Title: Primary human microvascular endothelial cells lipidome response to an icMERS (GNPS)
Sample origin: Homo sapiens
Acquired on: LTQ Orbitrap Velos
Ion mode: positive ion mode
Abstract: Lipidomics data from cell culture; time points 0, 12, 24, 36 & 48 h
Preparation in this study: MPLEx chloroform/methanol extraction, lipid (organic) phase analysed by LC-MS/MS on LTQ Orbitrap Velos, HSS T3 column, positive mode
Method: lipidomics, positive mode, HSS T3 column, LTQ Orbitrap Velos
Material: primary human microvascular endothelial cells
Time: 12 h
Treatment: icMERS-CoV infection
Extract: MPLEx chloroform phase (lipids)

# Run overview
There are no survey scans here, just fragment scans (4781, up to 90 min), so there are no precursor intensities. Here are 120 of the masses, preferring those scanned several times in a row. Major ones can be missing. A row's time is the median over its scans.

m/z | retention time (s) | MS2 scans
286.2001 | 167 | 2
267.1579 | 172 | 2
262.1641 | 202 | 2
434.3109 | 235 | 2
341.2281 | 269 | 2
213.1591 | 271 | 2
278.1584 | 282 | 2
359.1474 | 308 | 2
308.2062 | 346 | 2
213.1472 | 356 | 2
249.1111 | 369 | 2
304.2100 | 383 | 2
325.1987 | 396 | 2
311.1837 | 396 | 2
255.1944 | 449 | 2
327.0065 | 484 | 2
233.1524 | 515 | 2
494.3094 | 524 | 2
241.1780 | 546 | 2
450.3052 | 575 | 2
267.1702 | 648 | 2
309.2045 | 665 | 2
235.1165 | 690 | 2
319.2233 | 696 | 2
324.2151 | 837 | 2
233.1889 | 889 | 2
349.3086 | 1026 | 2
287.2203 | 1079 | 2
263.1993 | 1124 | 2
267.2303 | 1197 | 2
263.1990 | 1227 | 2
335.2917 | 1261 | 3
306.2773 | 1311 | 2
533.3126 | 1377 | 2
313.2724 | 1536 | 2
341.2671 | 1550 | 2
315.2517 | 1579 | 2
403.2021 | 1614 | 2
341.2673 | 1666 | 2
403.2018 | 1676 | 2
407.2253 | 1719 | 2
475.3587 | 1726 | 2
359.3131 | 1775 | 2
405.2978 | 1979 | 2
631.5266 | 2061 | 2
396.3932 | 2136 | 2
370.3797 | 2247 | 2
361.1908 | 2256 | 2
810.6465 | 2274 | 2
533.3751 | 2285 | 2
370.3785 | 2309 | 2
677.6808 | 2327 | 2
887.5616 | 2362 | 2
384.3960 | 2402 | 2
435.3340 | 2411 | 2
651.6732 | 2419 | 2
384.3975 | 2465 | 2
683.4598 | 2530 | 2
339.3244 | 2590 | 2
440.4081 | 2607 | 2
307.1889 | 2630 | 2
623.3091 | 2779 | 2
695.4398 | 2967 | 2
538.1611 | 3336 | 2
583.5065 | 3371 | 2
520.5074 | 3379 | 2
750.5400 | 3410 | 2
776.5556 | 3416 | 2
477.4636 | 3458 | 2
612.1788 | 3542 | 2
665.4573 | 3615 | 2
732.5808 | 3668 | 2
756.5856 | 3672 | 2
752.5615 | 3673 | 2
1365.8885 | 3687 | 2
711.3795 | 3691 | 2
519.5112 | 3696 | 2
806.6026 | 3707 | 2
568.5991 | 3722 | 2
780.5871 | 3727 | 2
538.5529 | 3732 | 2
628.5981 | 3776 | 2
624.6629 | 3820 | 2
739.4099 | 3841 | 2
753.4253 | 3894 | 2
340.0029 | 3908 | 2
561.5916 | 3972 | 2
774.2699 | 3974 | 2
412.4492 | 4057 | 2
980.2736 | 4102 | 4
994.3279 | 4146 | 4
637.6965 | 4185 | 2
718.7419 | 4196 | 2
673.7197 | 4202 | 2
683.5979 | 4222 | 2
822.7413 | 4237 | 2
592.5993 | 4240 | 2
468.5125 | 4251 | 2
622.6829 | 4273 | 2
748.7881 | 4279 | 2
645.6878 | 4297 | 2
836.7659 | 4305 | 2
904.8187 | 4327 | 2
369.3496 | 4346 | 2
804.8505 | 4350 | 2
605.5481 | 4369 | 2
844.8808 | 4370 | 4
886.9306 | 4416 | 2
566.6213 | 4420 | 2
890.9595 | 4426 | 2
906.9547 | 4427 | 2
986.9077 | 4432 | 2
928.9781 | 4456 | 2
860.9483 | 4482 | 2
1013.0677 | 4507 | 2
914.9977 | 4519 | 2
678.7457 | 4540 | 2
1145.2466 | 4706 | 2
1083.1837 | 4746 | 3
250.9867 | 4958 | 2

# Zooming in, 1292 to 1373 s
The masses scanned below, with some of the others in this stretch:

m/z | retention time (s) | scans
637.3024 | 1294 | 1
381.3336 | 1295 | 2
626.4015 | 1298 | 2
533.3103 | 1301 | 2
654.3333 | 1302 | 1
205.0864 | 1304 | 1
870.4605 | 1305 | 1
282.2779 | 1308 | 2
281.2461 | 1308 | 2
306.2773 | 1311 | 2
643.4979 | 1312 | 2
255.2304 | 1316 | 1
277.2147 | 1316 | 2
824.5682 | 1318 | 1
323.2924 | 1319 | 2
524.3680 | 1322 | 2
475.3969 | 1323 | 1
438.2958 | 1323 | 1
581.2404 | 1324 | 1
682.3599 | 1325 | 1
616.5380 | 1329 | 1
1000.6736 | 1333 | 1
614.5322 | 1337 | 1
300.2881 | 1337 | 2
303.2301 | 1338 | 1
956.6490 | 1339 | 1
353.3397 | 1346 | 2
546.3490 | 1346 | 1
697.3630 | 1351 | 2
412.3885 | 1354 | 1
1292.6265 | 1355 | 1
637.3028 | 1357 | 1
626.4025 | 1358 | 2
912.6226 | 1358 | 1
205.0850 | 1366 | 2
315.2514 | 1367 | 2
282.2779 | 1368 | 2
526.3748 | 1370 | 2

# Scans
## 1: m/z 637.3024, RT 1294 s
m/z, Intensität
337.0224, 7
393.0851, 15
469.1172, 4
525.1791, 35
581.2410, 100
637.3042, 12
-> Neutral losses: C4H8 to 581.2410. Ranked ion formulas (unconfirmed): C29H49O15+ 0.83. Top candidate: [M+H]+ of C29H48O15. If C29H49O15+: peaks explained: 581.2410 C25H41O15+, 525.1791 C21H33O15+, 393.0851 C11H21O15+.

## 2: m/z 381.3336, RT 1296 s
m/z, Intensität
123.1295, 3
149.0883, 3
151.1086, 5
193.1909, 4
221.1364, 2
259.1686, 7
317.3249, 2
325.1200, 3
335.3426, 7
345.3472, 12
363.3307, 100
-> The ion is C24H45O3+. This scan alone may not settle the call. Much of the strong signal is not assigned to this ion.

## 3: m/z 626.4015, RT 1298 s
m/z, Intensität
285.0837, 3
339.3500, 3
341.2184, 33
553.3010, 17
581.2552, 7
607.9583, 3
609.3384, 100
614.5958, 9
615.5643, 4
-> The ion is C37H56NO7+. This scan alone may not settle the call. Much of the strong signal is not assigned to this ion.

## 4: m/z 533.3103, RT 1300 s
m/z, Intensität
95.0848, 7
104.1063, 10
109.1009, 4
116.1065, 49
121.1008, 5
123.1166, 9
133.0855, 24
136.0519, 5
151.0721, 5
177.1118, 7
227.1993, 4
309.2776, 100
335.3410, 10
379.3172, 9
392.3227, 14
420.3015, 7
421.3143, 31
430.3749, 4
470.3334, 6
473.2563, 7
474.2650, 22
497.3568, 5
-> Fragments with one fitting formula: 133.0855 C6H13O3+, 123.1166 C9H15+, 104.1063 C5H14NO+, 95.0848 C7H11+. Often a marker: 133.0855 (polyethylene glycol unit); isomers are possible.

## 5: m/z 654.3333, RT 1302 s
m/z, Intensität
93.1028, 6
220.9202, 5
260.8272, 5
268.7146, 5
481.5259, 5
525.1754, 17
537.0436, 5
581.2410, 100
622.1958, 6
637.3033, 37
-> Ranked ion formulas (unconfirmed): C30H56NO10S2+ 0.20; C42H44N3O4+ 0.12.

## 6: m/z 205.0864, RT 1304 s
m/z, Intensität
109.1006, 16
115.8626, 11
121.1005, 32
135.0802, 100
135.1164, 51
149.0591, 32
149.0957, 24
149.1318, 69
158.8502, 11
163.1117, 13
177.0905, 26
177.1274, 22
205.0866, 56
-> Ion formula probably C12H13O3+.
Assigned peaks: 205.0866: C12H13O3+ precursor; 177.0905: C11H13O2+ (CO lost); 149.0957: C10H13O+ (C2O2 lost); 149.0591: C9H9O2+ (C3H4O lost); 135.0802: C9H11O+ (C3H2O2 lost); 121.1005: C9H13+ (C3O3 lost)

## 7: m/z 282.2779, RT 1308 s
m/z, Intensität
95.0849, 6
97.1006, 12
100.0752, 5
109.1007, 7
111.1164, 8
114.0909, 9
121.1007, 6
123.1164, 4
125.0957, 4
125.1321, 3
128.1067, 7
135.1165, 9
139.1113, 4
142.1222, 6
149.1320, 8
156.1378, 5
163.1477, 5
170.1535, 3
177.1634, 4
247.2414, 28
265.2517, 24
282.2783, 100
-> A weak lead: FA 18:1 amide, C18H35NO, [M+H]+.
Assigned peaks: 282.2783: C18H36NO+ precursor; 265.2517: C18H33O+ (NH3 lost); 247.2414: C18H31+ (H2O + NH3 lost); 170.1535: C10H20NO+ (C8H16 lost); 156.1378: C9H18NO+ (C9H18 lost); 149.1320: C11H17+; 142.1222: C8H16NO+ (C10H20 lost); 139.1113: C9H15O+ (C9H21N lost); 135.1165: C10H15+; 128.1067: C7H14NO+ (C11H22 lost); 125.1321: C9H17+ (C9H19NO lost); 125.0957: C8H13O+ (C10H23N lost); 123.1164: C9H15+ (C9H21NO lost); 121.1007: C9H13+; 114.0909: C6H12NO+ (C12H24 lost); 111.1164: C8H15+ (C10H21NO lost); 109.1007: C8H13+ (C10H23NO lost); 100.0752: C5H10NO+ (C13H26 lost); 97.1006: C7H13+ (C11H23NO lost); 95.0849: C7H11+ (C11H25NO lost)

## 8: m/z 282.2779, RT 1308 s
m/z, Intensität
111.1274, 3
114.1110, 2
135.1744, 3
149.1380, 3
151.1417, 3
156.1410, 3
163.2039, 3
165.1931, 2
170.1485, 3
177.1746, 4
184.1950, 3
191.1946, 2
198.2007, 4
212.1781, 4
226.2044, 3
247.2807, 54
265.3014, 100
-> Ion formula probably C18H36NO+. This scan alone may not settle the call. Much of the strong signal is not assigned to this ion.

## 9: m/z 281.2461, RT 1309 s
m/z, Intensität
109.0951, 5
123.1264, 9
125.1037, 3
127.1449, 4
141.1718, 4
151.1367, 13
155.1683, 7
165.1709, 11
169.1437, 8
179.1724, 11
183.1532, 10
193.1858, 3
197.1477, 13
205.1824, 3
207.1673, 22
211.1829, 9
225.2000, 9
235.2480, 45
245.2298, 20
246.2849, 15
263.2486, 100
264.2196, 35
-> The ion is C18H33O2+. This scan alone may not settle the call. Much of the strong signal is not assigned to this ion.

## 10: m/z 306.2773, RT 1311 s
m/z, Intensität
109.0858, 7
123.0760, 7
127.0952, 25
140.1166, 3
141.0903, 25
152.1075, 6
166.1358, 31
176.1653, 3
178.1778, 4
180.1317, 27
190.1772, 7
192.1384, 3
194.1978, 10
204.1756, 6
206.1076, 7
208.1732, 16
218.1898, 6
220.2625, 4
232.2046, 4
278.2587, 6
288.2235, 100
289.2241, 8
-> The ion is C20H36NO+. This scan alone may not settle the call. Much of the strong signal is not assigned to this ion.

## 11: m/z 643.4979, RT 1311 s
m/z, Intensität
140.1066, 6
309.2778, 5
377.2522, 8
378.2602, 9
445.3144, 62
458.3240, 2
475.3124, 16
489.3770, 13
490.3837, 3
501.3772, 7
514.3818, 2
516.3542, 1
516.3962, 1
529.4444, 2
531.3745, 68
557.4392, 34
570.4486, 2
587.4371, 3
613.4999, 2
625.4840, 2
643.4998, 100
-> Fragments with one fitting formula: 140.1066 C8H14NO+. Ranked ion formulas (unconfirmed): C34H67N4O7+ 0.10.

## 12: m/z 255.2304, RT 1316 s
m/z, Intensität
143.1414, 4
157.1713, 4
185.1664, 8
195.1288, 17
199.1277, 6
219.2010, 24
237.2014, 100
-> The ion is C16H31O2+. This scan alone may not settle the call. Much of the strong signal is not assigned to this ion.

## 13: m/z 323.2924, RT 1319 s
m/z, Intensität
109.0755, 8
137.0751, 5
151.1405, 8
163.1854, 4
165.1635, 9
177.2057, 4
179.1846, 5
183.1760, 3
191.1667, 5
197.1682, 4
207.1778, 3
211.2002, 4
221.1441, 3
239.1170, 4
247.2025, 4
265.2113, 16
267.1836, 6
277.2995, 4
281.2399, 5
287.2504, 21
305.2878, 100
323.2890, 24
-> Ion formula probably C21H39O2+. This scan alone may not settle the call. Much of the strong signal is not assigned to this ion.

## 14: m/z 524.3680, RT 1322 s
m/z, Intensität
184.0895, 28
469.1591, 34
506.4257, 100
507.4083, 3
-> Ion formula probably C26H55NO7P+. This scan alone may not settle the call. Much of the strong signal is not assigned to this ion.

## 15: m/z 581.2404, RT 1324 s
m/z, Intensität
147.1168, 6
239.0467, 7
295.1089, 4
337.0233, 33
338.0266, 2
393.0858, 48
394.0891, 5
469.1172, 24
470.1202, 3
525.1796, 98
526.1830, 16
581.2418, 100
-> Neutral losses: C4H8 to 525.1796. Fragments with one fitting formula: 147.1168 C11H15+.

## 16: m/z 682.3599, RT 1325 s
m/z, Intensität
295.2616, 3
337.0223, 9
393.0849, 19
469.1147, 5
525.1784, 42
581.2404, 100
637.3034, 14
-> Neutral losses: C2H7N to 637.3034. Ranked ion formulas (unconfirmed): C29H57NNaO15+ 0.12.

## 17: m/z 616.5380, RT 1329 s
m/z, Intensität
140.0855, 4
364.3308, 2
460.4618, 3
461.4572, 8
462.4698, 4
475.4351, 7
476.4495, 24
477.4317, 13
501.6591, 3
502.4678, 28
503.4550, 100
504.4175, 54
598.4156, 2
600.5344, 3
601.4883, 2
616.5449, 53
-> Reads as inorganic or metal-containing ion. This scan alone may not settle the call.

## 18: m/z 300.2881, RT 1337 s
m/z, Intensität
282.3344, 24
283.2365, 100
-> The ion is C18H38NO2+. Much of the strong signal is not assigned to this ion.

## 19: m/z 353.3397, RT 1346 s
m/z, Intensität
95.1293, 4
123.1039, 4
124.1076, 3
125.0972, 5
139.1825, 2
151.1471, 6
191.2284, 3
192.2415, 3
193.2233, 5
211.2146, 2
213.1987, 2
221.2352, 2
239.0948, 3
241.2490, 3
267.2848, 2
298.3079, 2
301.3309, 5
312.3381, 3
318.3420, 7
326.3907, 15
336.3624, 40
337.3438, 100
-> Ion formula probably C23H45O2+.

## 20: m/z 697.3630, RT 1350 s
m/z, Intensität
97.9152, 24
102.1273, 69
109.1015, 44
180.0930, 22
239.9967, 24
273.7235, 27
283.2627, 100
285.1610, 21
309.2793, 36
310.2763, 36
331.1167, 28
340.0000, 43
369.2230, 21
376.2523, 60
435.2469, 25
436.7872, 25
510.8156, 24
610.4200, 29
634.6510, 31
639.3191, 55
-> Fragments with one fitting formula: 109.1015 C8H13+, 102.1273 C6H16N+.

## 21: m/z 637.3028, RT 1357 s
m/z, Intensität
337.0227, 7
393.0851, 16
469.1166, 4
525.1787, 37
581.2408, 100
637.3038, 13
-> Neutral losses: C4H8 to 581.2408. Ranked ion formulas (unconfirmed): C29H49O15+ 0.77. Top candidate: [M+H]+ of C29H48O15. If C29H49O15+: assigned ions: 581.2408 C25H41O15+, 525.1787 C21H33O15+, 469.1166 C17H25O15+, 393.0851 C11H21O15+.

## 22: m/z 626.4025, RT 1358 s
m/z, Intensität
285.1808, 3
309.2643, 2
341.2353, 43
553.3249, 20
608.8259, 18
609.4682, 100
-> The ion is C37H56NO7+. This scan alone may not settle the call. Much of the strong signal is not assigned to this ion.

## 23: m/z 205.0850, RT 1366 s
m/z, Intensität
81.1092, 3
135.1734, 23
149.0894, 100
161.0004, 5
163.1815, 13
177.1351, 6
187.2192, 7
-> Ion formula probably C12H13O3+. Much of the strong signal is not assigned to this ion.

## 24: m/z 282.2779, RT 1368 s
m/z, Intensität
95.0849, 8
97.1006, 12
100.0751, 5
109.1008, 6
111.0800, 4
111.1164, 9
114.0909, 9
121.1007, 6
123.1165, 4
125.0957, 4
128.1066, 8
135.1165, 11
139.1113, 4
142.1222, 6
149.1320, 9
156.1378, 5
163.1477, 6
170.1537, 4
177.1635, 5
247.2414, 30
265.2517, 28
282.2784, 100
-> A weak lead: FA 18:1 amide, C18H35NO, [M+H]+.
Assigned peaks: 282.2784: C18H36NO+ precursor; 265.2517: C18H33O+ (NH3 lost); 247.2414: C18H31+ (H2O + NH3 lost); 170.1537: C10H20NO+ (C8H16 lost); 156.1378: C9H18NO+ (C9H18 lost); 149.1320: C11H17+; 142.1222: C8H16NO+ (C10H20 lost); 139.1113: C9H15O+ (C9H21N lost); 135.1165: C10H15+; 128.1066: C7H14NO+ (C11H22 lost); 125.0957: C8H13O+ (C10H23N lost); 123.1165: C9H15+ (C9H21NO lost); 121.1007: C9H13+; 114.0909: C6H12NO+ (C12H24 lost); 111.1164: C8H15+ (C10H21NO lost); 111.0800: C7H11O+ (C11H25N lost); 109.1008: C8H13+ (C10H23NO lost); 100.0751: C5H10NO+ (C13H26 lost); 97.1006: C7H13+ (C11H23NO lost); 95.0849: C7H11+ (C11H25NO lost)

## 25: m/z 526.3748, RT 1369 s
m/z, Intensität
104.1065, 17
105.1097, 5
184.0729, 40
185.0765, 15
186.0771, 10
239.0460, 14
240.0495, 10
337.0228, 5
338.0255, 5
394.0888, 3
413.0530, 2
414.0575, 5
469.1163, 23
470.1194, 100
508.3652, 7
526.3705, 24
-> Ion formula probably C26H55NO7P+. What was isolated is the M+2 isotope of that ion.

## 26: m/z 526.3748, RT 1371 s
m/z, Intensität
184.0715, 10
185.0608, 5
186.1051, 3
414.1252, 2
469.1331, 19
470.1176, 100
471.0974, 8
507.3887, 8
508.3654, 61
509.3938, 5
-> Ion formula probably C26H55NO7P+. What was isolated is the M+2 isotope of that ion.

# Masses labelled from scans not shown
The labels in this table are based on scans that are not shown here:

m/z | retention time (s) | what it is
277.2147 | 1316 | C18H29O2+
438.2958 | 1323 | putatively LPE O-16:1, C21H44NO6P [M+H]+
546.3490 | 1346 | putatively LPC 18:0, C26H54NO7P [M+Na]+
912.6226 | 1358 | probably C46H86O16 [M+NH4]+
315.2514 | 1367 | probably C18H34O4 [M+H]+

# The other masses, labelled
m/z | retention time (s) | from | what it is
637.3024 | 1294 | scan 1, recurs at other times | unknown (perhaps background, or a peak's tail)
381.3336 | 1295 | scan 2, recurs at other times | probably C24H45O3+ (the spectrum may be mixed) (perhaps background, or a peak's tail)
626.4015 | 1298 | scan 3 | probably C37H56NO7+ (the spectrum may be mixed)
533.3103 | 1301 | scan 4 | unknown
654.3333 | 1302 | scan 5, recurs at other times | unknown (perhaps background, or a peak's tail)
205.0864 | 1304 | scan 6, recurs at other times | tentatively C12H13O3+ (perhaps background, or a peak's tail)
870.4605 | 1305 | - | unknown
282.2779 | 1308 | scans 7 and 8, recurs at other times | tentatively FA 18:1 amide, C18H35NO [M+H]+, usually a lab contaminant (perhaps background, or a peak's tail)
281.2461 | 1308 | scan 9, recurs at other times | probably C18H33O2+ (the spectrum may be mixed) (perhaps background, or a peak's tail)
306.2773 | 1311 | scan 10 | probably C20H36NO+ (the spectrum may be mixed)
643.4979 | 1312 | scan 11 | unknown
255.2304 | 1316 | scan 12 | probably C16H31O2+ (the spectrum may be mixed)
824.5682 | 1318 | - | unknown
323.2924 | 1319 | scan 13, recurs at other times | tentatively C21H39O2+ (the spectrum may be mixed) (perhaps background, or a peak's tail)
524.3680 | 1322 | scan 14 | tentatively C26H55NO7P+ (the spectrum may be mixed)
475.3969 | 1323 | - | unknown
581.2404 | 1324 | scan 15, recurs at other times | unknown (perhaps background, or a peak's tail)
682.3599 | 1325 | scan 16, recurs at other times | unknown (perhaps background, or a peak's tail)
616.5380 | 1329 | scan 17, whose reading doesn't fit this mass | unknown
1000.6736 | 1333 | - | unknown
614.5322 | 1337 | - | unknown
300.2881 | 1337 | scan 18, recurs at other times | probably C18H38NO2+ (the spectrum may be mixed) (perhaps background, or a peak's tail)
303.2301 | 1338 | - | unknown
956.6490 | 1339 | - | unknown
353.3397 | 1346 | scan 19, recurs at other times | tentatively C23H45O2+ (perhaps background, or a peak's tail)
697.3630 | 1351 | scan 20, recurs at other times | unknown (perhaps background, or a peak's tail)
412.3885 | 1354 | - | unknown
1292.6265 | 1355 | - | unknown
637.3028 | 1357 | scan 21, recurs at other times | unknown (perhaps background, or a peak's tail)
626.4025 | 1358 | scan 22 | probably C37H56NO7+ (the spectrum may be mixed)
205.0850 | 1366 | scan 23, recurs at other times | tentatively C12H13O3+ (the spectrum may be mixed) (perhaps background, or a peak's tail)
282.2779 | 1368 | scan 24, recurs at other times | tentatively FA 18:1 amide, C18H35NO [M+H]+, usually a lab contaminant (perhaps background, or a peak's tail)
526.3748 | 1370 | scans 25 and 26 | perhaps an isotope peak of C26H55NO7P+